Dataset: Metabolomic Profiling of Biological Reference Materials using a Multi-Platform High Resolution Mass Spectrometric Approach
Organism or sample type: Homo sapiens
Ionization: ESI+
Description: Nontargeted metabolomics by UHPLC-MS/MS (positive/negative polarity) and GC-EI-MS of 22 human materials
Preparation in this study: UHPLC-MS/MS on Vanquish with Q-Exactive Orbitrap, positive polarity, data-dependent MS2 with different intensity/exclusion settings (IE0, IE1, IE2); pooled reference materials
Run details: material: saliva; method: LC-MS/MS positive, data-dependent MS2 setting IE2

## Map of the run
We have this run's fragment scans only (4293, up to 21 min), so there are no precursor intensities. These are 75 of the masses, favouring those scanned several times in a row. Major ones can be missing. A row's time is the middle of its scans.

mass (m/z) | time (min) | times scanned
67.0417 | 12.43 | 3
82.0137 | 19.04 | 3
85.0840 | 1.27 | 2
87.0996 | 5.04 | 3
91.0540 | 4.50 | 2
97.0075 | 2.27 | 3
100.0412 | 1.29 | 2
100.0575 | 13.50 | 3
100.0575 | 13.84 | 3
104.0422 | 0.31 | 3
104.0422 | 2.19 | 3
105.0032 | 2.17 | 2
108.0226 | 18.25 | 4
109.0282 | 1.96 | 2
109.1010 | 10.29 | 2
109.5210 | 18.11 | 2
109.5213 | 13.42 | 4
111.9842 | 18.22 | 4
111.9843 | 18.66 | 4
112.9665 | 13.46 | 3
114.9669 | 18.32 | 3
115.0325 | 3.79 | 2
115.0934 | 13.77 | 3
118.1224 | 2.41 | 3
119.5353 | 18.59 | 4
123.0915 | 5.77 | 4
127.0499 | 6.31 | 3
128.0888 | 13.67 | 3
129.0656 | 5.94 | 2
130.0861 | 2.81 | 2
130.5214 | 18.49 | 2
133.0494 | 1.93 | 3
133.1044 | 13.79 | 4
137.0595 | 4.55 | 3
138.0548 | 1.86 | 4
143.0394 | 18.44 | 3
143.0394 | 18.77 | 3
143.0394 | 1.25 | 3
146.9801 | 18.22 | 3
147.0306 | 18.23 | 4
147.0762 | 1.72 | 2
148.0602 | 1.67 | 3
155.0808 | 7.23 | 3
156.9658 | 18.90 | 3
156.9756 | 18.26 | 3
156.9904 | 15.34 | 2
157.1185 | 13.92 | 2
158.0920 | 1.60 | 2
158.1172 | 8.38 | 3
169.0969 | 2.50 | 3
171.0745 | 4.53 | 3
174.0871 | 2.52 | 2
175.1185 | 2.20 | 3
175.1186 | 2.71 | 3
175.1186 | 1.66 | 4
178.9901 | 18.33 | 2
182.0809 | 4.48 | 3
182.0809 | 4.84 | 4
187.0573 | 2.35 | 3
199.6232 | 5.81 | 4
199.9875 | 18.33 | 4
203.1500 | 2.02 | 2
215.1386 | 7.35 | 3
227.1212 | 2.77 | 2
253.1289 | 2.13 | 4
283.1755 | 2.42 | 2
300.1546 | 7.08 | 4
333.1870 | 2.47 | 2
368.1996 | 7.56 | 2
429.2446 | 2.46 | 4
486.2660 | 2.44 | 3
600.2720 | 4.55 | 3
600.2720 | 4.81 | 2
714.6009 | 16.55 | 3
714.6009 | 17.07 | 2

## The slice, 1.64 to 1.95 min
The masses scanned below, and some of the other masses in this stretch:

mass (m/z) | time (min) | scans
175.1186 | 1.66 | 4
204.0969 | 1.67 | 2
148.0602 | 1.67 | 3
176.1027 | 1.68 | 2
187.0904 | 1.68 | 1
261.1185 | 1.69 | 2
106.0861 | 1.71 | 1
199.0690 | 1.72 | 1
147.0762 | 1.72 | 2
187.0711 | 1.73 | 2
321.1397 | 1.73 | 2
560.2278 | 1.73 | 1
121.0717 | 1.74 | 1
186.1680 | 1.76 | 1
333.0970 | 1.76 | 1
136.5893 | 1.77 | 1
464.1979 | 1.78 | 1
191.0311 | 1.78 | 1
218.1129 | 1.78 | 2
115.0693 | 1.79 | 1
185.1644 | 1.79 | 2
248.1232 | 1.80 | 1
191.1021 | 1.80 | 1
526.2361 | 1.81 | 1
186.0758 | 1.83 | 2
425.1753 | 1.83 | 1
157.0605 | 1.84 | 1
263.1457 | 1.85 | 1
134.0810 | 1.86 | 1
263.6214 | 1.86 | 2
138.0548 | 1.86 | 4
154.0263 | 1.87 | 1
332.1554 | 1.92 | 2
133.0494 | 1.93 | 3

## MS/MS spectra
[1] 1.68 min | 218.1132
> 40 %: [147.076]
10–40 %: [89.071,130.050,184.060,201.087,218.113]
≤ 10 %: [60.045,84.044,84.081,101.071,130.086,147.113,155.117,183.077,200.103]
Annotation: Tentatively Alanyl-l-glutamine, CC(N)C(=O)NC(CCC(N)=O)C(=O)O or a related isomer (C8H15N3O4, [M+H]+). Class: Carboxylic acids and derivatives.
Peak formulas, by exact mass:
84.044 C4H6NO+
89.071 C3H9N2O+
130.050 C5H8NO3+ (loss of C3H8N2O)
147.076 C5H11N2O3+ (loss of C3H5NO)
183.077 C8H11N2O3+ (loss of H2O + NH3)
201.087 C8H13N2O4+ (loss of NH3)
218.113 precursor

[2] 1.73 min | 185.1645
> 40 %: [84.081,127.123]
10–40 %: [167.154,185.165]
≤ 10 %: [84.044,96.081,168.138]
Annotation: Ion formula C10H21N2O+; adduct and structure open.
Peak formulas, by exact mass:
84.044 C4H6NO+
84.081 C5H10N+
96.081 C6H10N+ (loss of C4H11NO)
127.123 C7H15N2+ (loss of C3H6O)
167.154 C10H19N2+ (loss of H2O)
185.165 precursor

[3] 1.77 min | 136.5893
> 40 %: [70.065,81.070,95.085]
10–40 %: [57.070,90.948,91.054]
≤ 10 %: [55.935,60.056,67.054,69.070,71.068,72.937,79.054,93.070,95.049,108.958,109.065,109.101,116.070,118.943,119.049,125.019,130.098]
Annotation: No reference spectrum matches. No formula scored well.

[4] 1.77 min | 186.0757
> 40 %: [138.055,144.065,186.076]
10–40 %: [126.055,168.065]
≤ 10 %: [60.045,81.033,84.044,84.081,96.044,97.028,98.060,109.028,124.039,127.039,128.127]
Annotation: Ion formula C8H12NO4+; adduct and structure open. Class: Organooxygen compounds.
Peak formulas, by exact mass:
96.044 C5H6NO+ (loss of C3H6O3)
98.060 C5H8NO+ (loss of C3H4O3)
126.055 C6H8NO2+ (loss of C2H4O2)
127.039 C6H7O3+ (loss of C2H5NO)
138.055 C7H8NO2+ (loss of CH4O2)
144.065 C6H10NO3+ (loss of C2H2O)
168.065 C8H10NO3+ (loss of H2O)
186.076 precursor

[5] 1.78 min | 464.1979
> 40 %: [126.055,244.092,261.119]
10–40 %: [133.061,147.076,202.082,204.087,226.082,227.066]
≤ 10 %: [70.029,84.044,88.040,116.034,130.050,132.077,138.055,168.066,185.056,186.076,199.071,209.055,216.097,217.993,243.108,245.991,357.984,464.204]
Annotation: Likely formula C17H29N5O10 ([M+H]+, ion C17H30N5O10+).
Peak formulas, by exact mass:
84.044 C4H6NO+
116.034 C4H6NO3+
126.055 C6H8NO2+
133.061 C4H9N2O3+
138.055 C7H8NO2+
147.076 C5H11N2O3+
185.056 C7H9N2O4+
199.071 C8H11N2O4+
202.082 C7H12N3O4+
217.993 C6H4NO8+
226.082 C9H12N3O4+
227.066 C9H11N2O5+
243.108 C9H15N4O4+
244.092 C9H14N3O5+
261.119 C9H17N4O5+
Chance of each structure for C17H29N5O10 [M+H]+:
CC(=O)NC1C(NC(=O)CC(N)C(=O)NC(CCC(N)=O)C(=O)O)OC(CO)C(O)C1O (in silico), p=5%
CC(=O)NC1C(NC(=O)CC(N)C(=O)NCC(=O)NC(C)C(=O)O)OC(CO)C(O)C1O (in silico), p=4%
CC(=O)NC1C(NC(=O)CC(NC(=O)C(N)CCC(=O)O)C(N)=O)OC(CO)C(O)C1O (in silico), p=3%
none of these, p=88%

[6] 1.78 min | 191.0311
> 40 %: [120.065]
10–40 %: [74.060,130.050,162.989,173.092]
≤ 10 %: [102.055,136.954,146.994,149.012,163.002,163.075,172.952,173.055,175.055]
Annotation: Ion formula C8H8NaO4+; adduct and structure open. Another ion of the same compound would help confirm this. Much of the strong signal is not assigned to this ion.

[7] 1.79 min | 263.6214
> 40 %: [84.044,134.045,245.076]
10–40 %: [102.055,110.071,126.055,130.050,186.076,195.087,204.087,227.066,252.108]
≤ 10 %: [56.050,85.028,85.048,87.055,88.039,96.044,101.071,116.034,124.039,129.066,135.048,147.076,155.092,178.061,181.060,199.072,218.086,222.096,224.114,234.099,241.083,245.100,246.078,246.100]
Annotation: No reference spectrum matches. No formula scored well.

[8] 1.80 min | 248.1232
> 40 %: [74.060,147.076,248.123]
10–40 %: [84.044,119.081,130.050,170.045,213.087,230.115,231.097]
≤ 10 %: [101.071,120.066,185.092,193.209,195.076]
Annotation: Likely formula C9H17N3O5 ([M+H]+, ion C9H18N3O5+). Class: Carboxylic acids and derivatives.
Peak formulas, by exact mass:
74.060 C3H8NO+
84.044 C4H6NO+
101.071 C4H9N2O+
119.081 C4H11N2O2+
120.066 C4H10NO3+
130.050 C5H8NO3+
147.076 C5H11N2O3+
170.045 C7H8NO4+
185.092 C8H13N2O3+ (loss of CH5NO2)
195.076 C9H11N2O3+ (loss of 2 H2O + NH3)
213.087 C9H13N2O4+ (loss of H2O + NH3)
231.097 C9H15N2O5+ (loss of NH3)
248.123 precursor
Chance of each structure for C9H17N3O5 [M+H]+:
H-thr-gln-oh, CC(O)C(N)C(=O)NC(CCC(N)=O)C(=O)O, p=39%
none of these, p=61%

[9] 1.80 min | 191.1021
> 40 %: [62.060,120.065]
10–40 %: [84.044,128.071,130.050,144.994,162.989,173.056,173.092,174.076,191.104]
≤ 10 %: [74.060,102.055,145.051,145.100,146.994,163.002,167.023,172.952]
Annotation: Likely formula C7H14N2O4 ([M+H]+, ion C7H15N2O4+).
Peak formulas, by exact mass:
62.060 C2H8NO+
74.060 C3H8NO+
84.044 C4H6NO+
102.055 C4H8NO2+ (loss of C3H7NO2)
120.065 C4H10NO3+ (loss of C3H5NO)
128.071 C6H10NO2+ (loss of CH5NO2)
130.050 C5H8NO3+ (loss of C2H7NO)
173.092 C7H13N2O3+ (loss of H2O)
174.076 C7H12NO4+ (loss of NH3)
191.104 precursor
Chance of each structure for C7H14N2O4 [M+H]+:
2-amino-5-(1-hydroxyethylamino)-5-oxopentanoic acid, CC(O)NC(=O)CCC(N)C(=O)O, p=7%
n5-(2-hydroxyethyl)-l-glutamine, NC(CCC(=O)NCCO)C(=O)O, p=4%
alanyl-threonine, CC(N)C(=O)NC(C(=O)O)C(C)O, p=3%
none of these, p=86%

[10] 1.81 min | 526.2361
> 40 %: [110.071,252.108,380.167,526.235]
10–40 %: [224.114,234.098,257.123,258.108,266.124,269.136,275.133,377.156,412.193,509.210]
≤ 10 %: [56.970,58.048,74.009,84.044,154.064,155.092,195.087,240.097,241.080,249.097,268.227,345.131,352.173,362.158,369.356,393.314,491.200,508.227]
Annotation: Likely formula C20H31N9O8 ([M+H]+, ion C20H32N9O8+). Class: Polypeptides.
Peak formulas, by exact mass:
84.044 C4H6NO+
110.071 C5H8N3+
155.092 C6H11N4O+
224.114 C9H14N5O2+
234.098 C10H12N5O2+
240.097 C10H14N3O4+
252.108 C10H14N5O3+
258.108 C10H16N3O5+
266.124 C11H16N5O3+
269.136 C10H17N6O3+
275.133 C8H17N7O4+•
345.131 C15H17N6O4+
352.173 C14H22N7O4+
377.156 C16H21N6O5+
380.167 C15H22N7O5+
412.193 C16H26N7O6+
491.200 C20H27N8O7+ (loss of H2O + NH3)
508.227 C20H30N9O7+ (loss of H2O)
509.210 C20H29N8O8+ (loss of NH3)
526.235 precursor
Chance of each structure for C20H31N9O8 [M+H]+:
NC(=O)CCC(NC(=O)C(CCC(N)=O)NC(=O)C(Cc1cnc[nH]1)NC(=O)C(N)CC(N)=O)C(=O)O (in silico), p=18%
none of these, p=82%

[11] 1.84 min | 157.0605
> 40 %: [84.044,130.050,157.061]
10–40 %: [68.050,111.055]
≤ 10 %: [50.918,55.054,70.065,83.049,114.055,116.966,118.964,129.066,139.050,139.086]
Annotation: Ion formula C6H9N2O3+; adduct and structure open.
Peak formulas, by exact mass:
68.050 C4H6N+ (loss of C2H3NO3)
70.065 C4H8N+ (loss of C2HNO3)
84.044 C4H6NO+ (loss of C2H3NO2)
111.055 C5H7N2O+ (loss of CH2O2)
114.055 C5H8NO2+ (loss of HNCO)
129.066 C5H9N2O2+ (loss of CO)
130.050 C5H8NO3+ (loss of HCN)
139.050 C6H7N2O2+ (loss of H2O)
157.061 precursor

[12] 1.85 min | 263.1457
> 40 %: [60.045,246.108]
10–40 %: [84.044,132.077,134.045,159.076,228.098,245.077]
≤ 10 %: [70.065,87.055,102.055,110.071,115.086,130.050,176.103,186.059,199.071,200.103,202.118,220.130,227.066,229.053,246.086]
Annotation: Tentative composition C8H19N6O4+. A better scan would help confirm this.

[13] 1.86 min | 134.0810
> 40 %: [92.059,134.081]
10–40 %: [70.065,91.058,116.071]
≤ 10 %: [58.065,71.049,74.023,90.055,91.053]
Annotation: Likely formula C5H11NO3 ([M+H]+, ion C5H12NO3+). Much of the strong signal is not assigned to this ion.

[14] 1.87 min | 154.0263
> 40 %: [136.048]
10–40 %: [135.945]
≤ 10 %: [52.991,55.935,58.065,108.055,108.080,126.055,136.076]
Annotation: Tentative composition C5H9KNO2+. Another ion of the same compound would help confirm this. Much of the strong signal is not assigned to this ion.

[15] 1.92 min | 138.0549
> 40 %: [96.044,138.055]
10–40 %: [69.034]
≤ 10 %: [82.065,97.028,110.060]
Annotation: Ion formula C7H8NO2+; adduct and structure open. May be an in-source fragment.
Peak formulas, by exact mass:
69.034 C4H5O+ (loss of C3H3NO)
82.065 C5H8N+ (loss of C2O2)
96.044 C5H6NO+ (loss of C2H2O)
97.028 C5H5O2+ (loss of C2H3N)
110.060 C6H8NO+ (loss of CO)
138.055 precursor

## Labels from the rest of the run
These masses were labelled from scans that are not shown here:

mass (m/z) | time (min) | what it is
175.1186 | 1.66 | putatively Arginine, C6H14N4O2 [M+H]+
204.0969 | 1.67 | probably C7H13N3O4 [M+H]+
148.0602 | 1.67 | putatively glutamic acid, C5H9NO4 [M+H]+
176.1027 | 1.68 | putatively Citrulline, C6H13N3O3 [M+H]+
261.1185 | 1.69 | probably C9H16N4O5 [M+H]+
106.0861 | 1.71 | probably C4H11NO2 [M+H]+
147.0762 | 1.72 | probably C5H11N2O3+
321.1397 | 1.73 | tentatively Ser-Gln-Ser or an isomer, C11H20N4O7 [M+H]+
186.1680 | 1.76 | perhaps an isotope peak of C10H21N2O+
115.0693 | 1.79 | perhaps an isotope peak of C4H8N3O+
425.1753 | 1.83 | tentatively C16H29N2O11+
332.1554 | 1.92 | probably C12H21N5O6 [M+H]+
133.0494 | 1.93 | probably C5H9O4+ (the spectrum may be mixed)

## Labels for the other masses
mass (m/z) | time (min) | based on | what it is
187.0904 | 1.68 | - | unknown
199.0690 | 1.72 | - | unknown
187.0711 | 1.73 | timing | probably [M+H-NH3]+ of the molecule that gives 204.0969 (C7H13N3O4)
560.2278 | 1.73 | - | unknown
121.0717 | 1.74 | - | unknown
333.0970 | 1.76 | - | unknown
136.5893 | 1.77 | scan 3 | unknown
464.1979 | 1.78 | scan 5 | probably C17H29N5O10 [M+H]+
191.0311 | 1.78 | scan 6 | probably C8H8NaO4+ (the spectrum may be mixed)
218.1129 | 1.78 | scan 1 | tentatively Alanyl-l-glutamine or an isomer, C8H15N3O4 [M+H]+
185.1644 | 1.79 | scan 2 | C10H21N2O+
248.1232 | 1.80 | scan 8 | probably C9H17N3O5 [M+H]+
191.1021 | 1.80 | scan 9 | probably C7H14N2O4 [M+H]+
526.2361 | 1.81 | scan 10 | probably C20H31N9O8 [M+H]+
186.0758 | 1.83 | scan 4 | C8H12NO4+
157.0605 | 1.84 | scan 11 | C6H9N2O3+
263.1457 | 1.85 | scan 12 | tentatively C8H19N6O4+
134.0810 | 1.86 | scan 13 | probably C5H11NO3 [M+H]+ (the spectrum may be mixed)
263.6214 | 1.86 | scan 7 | unknown
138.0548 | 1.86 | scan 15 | C7H8NO2+
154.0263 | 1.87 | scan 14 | tentatively C5H9KNO2+ (the spectrum may be mixed)

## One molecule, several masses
- At 1.67 min, 2 masses probably come from one molecule, C7H13N3O4: 204.0969 [M+H]+ and 187.0711 [M+H-NH3]+.